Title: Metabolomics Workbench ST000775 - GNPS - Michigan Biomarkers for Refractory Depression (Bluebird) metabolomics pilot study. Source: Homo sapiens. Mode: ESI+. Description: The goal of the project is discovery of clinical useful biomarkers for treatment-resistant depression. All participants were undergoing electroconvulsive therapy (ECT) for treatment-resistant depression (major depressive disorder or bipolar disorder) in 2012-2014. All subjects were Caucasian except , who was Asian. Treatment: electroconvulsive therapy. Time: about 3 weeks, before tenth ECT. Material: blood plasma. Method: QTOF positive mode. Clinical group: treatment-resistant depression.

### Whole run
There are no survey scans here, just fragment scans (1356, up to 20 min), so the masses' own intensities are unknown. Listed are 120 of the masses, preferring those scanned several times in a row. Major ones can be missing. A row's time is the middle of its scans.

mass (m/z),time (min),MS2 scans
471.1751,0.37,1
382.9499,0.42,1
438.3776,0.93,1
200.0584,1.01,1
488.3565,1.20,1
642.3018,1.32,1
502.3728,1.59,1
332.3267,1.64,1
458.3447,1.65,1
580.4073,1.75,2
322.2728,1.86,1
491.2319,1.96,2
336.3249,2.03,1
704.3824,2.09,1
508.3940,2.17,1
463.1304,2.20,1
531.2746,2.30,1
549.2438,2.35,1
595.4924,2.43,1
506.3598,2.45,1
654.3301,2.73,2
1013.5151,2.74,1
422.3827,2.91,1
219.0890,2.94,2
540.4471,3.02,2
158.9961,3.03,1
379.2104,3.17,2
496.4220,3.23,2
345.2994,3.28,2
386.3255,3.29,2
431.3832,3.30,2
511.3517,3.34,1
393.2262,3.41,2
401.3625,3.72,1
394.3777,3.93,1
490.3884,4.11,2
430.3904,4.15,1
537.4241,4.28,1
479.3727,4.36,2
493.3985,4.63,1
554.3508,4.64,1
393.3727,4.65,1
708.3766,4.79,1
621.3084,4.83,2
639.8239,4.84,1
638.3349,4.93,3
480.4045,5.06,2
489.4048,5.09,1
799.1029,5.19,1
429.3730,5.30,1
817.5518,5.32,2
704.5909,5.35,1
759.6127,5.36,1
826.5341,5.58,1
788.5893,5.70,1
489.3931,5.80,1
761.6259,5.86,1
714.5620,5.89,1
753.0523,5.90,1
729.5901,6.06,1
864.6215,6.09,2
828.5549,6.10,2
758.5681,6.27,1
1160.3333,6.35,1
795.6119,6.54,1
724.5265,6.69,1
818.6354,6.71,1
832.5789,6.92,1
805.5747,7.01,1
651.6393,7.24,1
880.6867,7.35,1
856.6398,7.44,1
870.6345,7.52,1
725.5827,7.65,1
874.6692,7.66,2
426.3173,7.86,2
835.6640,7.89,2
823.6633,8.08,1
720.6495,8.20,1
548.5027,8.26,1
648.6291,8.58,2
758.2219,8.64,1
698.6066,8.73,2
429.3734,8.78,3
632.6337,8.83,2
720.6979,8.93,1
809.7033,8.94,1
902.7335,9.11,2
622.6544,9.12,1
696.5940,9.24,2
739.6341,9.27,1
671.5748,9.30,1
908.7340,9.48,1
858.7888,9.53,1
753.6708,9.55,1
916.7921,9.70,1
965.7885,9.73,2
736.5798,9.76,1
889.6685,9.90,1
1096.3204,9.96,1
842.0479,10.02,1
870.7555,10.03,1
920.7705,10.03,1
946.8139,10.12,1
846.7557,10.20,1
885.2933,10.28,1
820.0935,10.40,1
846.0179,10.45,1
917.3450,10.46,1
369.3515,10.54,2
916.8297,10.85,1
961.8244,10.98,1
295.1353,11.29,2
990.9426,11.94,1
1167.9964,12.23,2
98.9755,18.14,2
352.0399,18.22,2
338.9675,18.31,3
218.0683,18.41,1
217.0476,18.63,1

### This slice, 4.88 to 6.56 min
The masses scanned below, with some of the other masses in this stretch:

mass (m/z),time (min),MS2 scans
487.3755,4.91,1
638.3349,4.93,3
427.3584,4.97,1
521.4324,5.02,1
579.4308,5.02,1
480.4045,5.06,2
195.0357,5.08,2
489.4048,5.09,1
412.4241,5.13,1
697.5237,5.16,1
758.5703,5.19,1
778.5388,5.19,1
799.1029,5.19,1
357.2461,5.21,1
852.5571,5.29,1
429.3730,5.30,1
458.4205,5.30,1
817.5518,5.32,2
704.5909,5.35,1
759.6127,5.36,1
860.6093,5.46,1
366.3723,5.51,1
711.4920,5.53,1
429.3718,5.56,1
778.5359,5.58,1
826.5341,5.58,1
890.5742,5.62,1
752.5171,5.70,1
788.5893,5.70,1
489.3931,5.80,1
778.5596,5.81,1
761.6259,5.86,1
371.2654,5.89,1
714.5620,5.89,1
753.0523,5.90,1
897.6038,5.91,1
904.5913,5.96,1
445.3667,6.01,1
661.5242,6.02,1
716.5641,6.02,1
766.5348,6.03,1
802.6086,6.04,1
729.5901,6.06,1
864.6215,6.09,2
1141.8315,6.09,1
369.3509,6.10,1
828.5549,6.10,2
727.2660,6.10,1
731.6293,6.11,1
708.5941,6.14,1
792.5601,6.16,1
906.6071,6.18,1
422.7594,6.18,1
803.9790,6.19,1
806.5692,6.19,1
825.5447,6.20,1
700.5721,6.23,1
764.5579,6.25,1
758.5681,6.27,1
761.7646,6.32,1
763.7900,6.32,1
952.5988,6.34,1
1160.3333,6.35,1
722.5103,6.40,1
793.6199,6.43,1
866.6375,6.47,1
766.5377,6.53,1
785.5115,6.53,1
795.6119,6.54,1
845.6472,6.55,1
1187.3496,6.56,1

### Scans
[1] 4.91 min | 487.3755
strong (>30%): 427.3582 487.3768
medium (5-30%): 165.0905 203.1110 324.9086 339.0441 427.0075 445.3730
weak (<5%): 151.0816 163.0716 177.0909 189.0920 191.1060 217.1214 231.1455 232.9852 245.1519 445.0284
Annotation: Best ion formula, uncertain: C31H51O4+.

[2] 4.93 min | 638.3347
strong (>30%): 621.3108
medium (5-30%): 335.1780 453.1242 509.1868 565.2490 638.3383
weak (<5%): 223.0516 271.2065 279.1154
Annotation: Best ion formula, uncertain: C33H54NO7P2+. Confidence 0.59.
Chance of each structure for C33H50O7P2 [M+NH4]+: CC(C)(C)c1ccc(OP2OCC3(CO2)COP(=O)(Oc2ccc(C(C)(C)C)cc2C(C)(C)C)OC3)c(C(C)(C)C)c1, p=0.39; other, p=0.61
Peak assignments: m/z 638.3383 C33H54NO7P2+ (precursor); m/z 621.3108 C33H51O7P2+ (NH3 lost); m/z 565.2490 C29H43O7P2+ (C4H11N lost); m/z 509.1868 C25H35O7P2+; m/z 453.1242 C21H27O7P2+; m/z 279.1154 C15H20O3P+

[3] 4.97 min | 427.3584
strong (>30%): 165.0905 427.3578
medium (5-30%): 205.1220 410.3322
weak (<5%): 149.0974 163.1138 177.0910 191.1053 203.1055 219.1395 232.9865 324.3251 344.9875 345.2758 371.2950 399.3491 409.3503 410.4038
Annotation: Losses from the precursor: NH3 to 410.3322. Small ions: 149.0974 C10H13O+.

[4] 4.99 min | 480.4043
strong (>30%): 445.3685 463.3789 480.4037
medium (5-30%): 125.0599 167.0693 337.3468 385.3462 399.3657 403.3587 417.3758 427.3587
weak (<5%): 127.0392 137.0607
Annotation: Composition C29H54NO4+; not identified further. Confidence 0.99.
Peak assignments: m/z 480.4037 C29H54NO4+ (precursor); m/z 463.3789 C29H51O4+ (NH3 lost); m/z 445.3685 C29H49O3+ (H2O + NH3 lost); m/z 427.3587 C29H47O2+ (2 H2O + NH3 lost); m/z 417.3758 C28H49O2+ (CH5NO2 lost); m/z 403.3587 C27H47O2+ (C2H7NO2 lost); m/z 399.3657 C28H47O+; m/z 385.3462 C27H45O+; m/z 337.3468 C23H45O+; m/z 137.0607 C8H9O2+; m/z 125.0599 C7H9O2+

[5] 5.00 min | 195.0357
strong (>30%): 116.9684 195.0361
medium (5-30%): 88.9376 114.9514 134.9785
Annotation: Likely inorganic or metal-containing ion. Confidence 0.80.

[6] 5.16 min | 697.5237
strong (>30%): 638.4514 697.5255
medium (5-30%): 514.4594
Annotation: Lipid SM 32:1;O2 (C37H75N2O6P, [M+Na]+); chains and positions are not fixed. Confidence 0.97.
Peak assignments: m/z 697.5255 C37H75N2NaO6P+ (precursor); m/z 638.4514 C34H66NNaO6P+ (C3H9N lost)

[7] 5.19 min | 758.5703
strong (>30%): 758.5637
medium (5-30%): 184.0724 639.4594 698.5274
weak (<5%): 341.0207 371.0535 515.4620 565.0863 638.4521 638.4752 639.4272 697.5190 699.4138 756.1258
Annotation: Level 3: PC 34:2 | C42H80NO8P | [M+H]+.
Peak assignments: m/z 758.5637 C42H81NO8P+ (precursor); m/z 698.5274 C40H75O7P+•; m/z 697.5190 C40H74O7P+ (C2H7NO lost); m/z 639.4594 C36H66NO6P+•; m/z 515.4620 C31H64O3P+; m/z 184.0724 C5H15NO4P+

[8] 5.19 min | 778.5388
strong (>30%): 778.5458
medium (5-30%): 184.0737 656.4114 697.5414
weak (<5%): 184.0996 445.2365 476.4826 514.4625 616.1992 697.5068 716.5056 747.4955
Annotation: Fragments are those of a phosphatidylcholine. Mass fits PC 36:6, C44H76NO8P, as [M+H]+.
Peak assignments: m/z 778.5458 C44H77NO8P+ (precursor); m/z 747.4955 C43H72O8P+ (CH5N lost); m/z 716.5056 C42H71NO6P+ (C2H6O2 lost); m/z 445.2365 C22H38O7P+; m/z 184.0737 C5H15NO4P+

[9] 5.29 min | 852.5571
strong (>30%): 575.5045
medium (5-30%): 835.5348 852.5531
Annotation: C43H83NO13P+; most likely C43H79O13P as [M+NH4]+. No structure assigned. Confidence 0.97. Class: Glycerophospholipids.
Peak assignments: m/z 852.5531 C43H83NO13P+ (precursor); m/z 835.5348 C43H80O13P+ (NH3 lost); m/z 575.5045 C37H67O4+

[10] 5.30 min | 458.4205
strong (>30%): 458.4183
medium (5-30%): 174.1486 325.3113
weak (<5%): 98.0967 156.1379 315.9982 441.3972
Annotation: Composition C27H56NO4+; not identified further. Confidence 0.99. Class: Fatty Acyls.
Peak assignments: m/z 458.4183 C27H56NO4+ (precursor); m/z 441.3972 C27H53O4+ (NH3 lost); m/z 325.3113 C21H41O2+; m/z 174.1486 C9H20NO2+; m/z 156.1379 C9H18NO+; m/z 98.0967 C6H12N+

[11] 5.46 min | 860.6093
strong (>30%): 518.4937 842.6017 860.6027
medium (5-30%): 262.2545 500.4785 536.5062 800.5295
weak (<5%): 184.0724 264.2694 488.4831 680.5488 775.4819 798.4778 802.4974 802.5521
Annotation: [M+H]+ of C46H85NO13. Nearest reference: Hex2Cer 18:2;O2/16:0; the fit is partial.
Peak assignments: m/z 860.6027 C46H86NO13+ (precursor); m/z 842.6017 C46H84NO12+ (H2O lost); m/z 680.5488 C40H74NO7+; m/z 518.4937 C34H64NO2+; m/z 488.4831 C33H62NO+; m/z 264.2694 C18H34N+; m/z 262.2545 C18H32N+

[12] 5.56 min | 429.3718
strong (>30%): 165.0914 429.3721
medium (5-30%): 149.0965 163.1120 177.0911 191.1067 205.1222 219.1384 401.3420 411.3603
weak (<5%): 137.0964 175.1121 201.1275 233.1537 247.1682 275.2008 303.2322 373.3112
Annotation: Composition C29H49O2+; not identified further. Confidence 0.96.
Peak assignments: m/z 429.3721 C29H49O2+ (precursor); m/z 411.3603 C29H47O+ (H2O lost); m/z 401.3420 C27H45O2+ (C2H4 lost); m/z 373.3112 C25H41O2+ (C4H8 lost); m/z 303.2322 C20H31O2+; m/z 233.1537 C15H21O2+; m/z 219.1384 C14H19O2+; m/z 205.1222 C13H17O2+; m/z 191.1067 C12H15O2+; m/z 177.0911 C11H13O2+; m/z 175.1121 C12H15O+; m/z 165.0914 C10H13O2+; m/z 163.1120 C11H15O+; m/z 149.0965 C10H13O+; m/z 137.0964 C9H13O+

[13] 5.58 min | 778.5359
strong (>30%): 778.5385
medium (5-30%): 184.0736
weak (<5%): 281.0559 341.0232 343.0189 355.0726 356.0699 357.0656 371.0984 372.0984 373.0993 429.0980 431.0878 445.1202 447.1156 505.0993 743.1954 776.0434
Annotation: Fragments are those of a phosphatidylcholine. Mass fits PC 36:6, C44H76NO8P, as [M+H]+.
Peak assignments: m/z 778.5385 C44H77NO8P+ (precursor); m/z 355.0726 C19H16O5P+; m/z 184.0736 C5H15NO4P+

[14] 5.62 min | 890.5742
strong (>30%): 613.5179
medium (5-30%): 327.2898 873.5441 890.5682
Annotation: C46H85NO13P+; most likely C46H81O13P as [M+NH4]+. No structure assigned. Confidence 0.99.
Peak assignments: m/z 890.5682 C46H85NO13P+ (precursor); m/z 613.5179 C40H69O4+; m/z 327.2898 C20H39O3+

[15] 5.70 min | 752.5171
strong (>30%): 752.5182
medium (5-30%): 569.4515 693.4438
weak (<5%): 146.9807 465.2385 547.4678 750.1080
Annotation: C40H76NNaO8P+; most likely C40H76NO8P as [M+Na]+. No structure assigned. Confidence 0.98.
Peak assignments: m/z 752.5182 C40H76NNaO8P+ (precursor); m/z 693.4438 C37H67NaO8P+ (C3H9N lost)

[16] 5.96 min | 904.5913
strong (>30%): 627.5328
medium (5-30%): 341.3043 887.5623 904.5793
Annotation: C47H87NO13P+; most likely C47H83O13P as [M+NH4]+. No structure assigned. Confidence 0.99.
Peak assignments: m/z 887.5623 C47H84O13P+ (NH3 lost); m/z 627.5328 C41H71O4+; m/z 341.3043 C21H41O3+

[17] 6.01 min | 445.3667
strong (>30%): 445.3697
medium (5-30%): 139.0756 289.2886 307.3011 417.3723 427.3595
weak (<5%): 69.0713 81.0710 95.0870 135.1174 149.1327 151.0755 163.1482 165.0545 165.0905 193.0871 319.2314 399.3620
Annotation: Composition C29H49O3+; not identified further. Confidence 0.98.
Peak assignments: m/z 445.3697 C29H49O3+ (precursor); m/z 427.3595 C29H47O2+ (H2O lost); m/z 417.3723 C28H49O2+ (CO lost); m/z 399.3620 C28H47O+ (CH2O2 lost); m/z 307.3011 C21H39O+; m/z 289.2886 C21H37+; m/z 193.0871 C11H13O3+; m/z 165.0905 C10H13O2+; m/z 165.0545 C9H9O3+; m/z 163.1482 C12H19+; m/z 151.0755 C9H11O2+; m/z 149.1327 C11H17+; m/z 139.0756 C8H11O2+; m/z 135.1174 C10H15+; m/z 81.0710 C6H9+

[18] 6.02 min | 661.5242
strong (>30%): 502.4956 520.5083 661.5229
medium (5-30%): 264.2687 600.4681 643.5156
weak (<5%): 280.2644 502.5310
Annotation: Losses from the precursor: H2O to 643.5156, C2H8NO4P to 520.5083. Tentative formulas, best first: C38H69N4O5+ 0.16.

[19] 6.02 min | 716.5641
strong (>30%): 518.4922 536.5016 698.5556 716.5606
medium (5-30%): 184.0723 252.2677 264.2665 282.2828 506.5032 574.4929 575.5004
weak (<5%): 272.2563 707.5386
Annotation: C40H77NO9, [M+H]+: HexCer 34:1;O3 or an isomer (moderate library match).
Peak assignments: m/z 716.5606 C40H78NO9+ (precursor); m/z 698.5556 C40H76NO8+ (H2O lost); m/z 536.5016 C34H66NO3+; m/z 518.4922 C34H64NO2+; m/z 252.2677 C17H34N+

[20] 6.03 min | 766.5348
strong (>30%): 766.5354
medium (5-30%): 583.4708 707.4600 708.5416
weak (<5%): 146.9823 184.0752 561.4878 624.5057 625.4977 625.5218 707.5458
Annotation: Composition C41H78NNaO8P+; not identified further. Confidence 0.98.
Peak assignments: m/z 766.5354 C41H78NNaO8P+ (precursor); m/z 707.4600 C38H69NaO8P+ (C3H9N lost); m/z 184.0752 C12H10NO+; m/z 146.9823 C2H5NaO4P+

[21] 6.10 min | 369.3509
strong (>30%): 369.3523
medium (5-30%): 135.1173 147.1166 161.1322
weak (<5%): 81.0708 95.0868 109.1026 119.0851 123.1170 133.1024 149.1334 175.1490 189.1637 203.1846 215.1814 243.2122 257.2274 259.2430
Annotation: Composition C27H45+; not identified further. Confidence 1.00.
Peak assignments: m/z 369.3523 C27H45+ (precursor); m/z 259.2430 C19H31+; m/z 257.2274 C19H29+; m/z 243.2122 C18H27+; m/z 215.1814 C16H23+; m/z 189.1637 C14H21+; m/z 175.1490 C13H19+; m/z 161.1322 C12H17+; m/z 149.1334 C11H17+; m/z 147.1166 C11H15+; m/z 135.1173 C10H15+; m/z 133.1024 C10H13+; m/z 123.1170 C9H15+; m/z 119.0851 C9H11+; m/z 109.1026 C8H13+; m/z 95.0868 C7H11+; m/z 81.0708 C6H9+

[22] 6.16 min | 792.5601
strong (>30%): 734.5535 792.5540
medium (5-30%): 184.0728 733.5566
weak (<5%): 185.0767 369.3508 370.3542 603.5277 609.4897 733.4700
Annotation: Best ion formula, uncertain: C45H79NO8P+.
Peak assignments: m/z 792.5540 C45H79NO8P+ (precursor); m/z 733.5566 C44H78O6P+ (CHNO2 lost); m/z 184.0728 C5H15NO4P+

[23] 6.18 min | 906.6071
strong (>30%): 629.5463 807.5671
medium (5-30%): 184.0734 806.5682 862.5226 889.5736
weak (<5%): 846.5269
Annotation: Lipid: PI 38:3 (C47H85O13P, [M+NH4]+).

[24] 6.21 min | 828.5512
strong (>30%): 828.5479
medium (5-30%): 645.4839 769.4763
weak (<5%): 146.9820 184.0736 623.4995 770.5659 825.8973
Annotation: C46H80NNaO8P+; most likely C46H80NO8P as [M+Na]+. No structure assigned. Confidence 0.92.
Peak assignments: m/z 828.5479 C46H80NNaO8P+ (precursor); m/z 769.4763 C43H71NaO8P+ (C3H9N lost)

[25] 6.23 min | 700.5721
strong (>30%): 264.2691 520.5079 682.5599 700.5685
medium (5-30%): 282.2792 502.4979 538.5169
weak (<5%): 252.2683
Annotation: The fragments point to hexosylceramide: HexCer 18:1;O2/16:0, C40H77NO8, [M+H]+.
Peak assignments: m/z 700.5685 C40H78NO8+ (precursor); m/z 682.5599 C40H76NO7+ (H2O lost); m/z 538.5169 C34H68NO3+; m/z 520.5079 C34H66NO2+; m/z 502.4979 C34H64NO+; m/z 282.2792 C18H36NO+; m/z 264.2691 C18H34N+

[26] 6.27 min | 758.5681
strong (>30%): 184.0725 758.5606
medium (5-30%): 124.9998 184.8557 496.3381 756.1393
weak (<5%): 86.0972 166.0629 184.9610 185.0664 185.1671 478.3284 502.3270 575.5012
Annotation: Fragments are those of a phosphatidylcholine. Mass fits PC 34:2, C42H80NO8P, as [M+H]+.
Peak assignments: m/z 575.5012 C37H67O4+; m/z 502.3270 C26H49NO6P+; m/z 496.3381 C24H51NO7P+; m/z 478.3284 C24H49NO6P+; m/z 184.0725 C5H15NO4P+; m/z 124.9998 C2H6O4P+; m/z 86.0972 C5H12N+

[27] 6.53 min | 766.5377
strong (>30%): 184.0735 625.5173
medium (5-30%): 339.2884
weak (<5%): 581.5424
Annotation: Composition C43H77NO8P+; not identified further.

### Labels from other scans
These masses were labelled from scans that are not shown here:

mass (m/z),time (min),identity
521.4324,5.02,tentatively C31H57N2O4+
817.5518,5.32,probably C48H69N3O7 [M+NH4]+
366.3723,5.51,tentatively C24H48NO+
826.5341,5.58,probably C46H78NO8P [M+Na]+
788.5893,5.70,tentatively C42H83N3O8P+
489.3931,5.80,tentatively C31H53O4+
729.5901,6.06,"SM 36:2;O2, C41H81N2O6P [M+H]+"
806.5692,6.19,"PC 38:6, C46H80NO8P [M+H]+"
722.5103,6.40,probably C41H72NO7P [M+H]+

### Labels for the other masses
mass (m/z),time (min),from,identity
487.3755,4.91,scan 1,tentatively C31H51O4+
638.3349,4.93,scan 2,tentatively C33H54NO7P2+
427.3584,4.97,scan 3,unknown
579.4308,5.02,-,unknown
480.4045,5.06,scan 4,C29H54NO4+
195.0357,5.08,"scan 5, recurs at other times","probably an inorganic or metal-containing ion (perhaps background, or a peak's tail)"
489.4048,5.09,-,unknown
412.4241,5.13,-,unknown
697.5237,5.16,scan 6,"SM 32:1;O2, C37H75N2O6P [M+Na]+"
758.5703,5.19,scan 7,"PC 34:2, C42H80NO8P [M+H]+"
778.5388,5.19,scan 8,"PC 36:6, C44H76NO8P [M+H]+"
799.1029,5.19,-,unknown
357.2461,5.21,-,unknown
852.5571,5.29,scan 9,probably C43H79O13P [M+NH4]+
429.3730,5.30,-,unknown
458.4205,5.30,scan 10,C27H56NO4+
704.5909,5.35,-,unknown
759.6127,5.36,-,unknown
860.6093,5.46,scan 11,"tentatively Hex2Cer 18:2;O2/16:0 or an isomer, C46H85NO13 [M+H]+"
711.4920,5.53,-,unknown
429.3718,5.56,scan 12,C29H49O2+
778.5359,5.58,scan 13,"PC 36:6, C44H76NO8P [M+H]+"
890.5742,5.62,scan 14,probably C46H81O13P [M+NH4]+
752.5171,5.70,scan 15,probably C40H76NO8P [M+Na]+
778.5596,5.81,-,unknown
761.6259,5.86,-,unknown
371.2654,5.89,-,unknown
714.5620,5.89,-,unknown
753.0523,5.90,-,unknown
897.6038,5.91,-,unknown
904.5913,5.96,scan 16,probably C47H83O13P [M+NH4]+
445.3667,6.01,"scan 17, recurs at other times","C29H49O3+ (perhaps background, or a peak's tail)"
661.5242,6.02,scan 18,unknown
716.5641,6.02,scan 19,"tentatively HexCer 34:1;O3 or an isomer, C40H77NO9 [M+H]+"
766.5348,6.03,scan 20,C41H78NNaO8P+
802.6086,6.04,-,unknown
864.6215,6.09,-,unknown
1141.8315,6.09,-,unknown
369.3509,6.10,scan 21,C27H45+
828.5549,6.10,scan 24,probably C46H80NO8P [M+Na]+
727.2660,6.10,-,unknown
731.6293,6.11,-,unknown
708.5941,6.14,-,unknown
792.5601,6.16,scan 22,tentatively C45H79NO8P+
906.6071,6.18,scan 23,"PI 38:3, C47H85O13P [M+NH4]+"
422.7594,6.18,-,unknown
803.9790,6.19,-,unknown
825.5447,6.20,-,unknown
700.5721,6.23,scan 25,"HexCer 18:1;O2/16:0, C40H77NO8 [M+H]+"
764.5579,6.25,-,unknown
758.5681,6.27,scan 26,"PC 34:2, C42H80NO8P [M+H]+"
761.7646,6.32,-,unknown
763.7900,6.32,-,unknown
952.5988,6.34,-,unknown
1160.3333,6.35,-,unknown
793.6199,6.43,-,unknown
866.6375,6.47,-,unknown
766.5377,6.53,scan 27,probably C43H77NO8P+
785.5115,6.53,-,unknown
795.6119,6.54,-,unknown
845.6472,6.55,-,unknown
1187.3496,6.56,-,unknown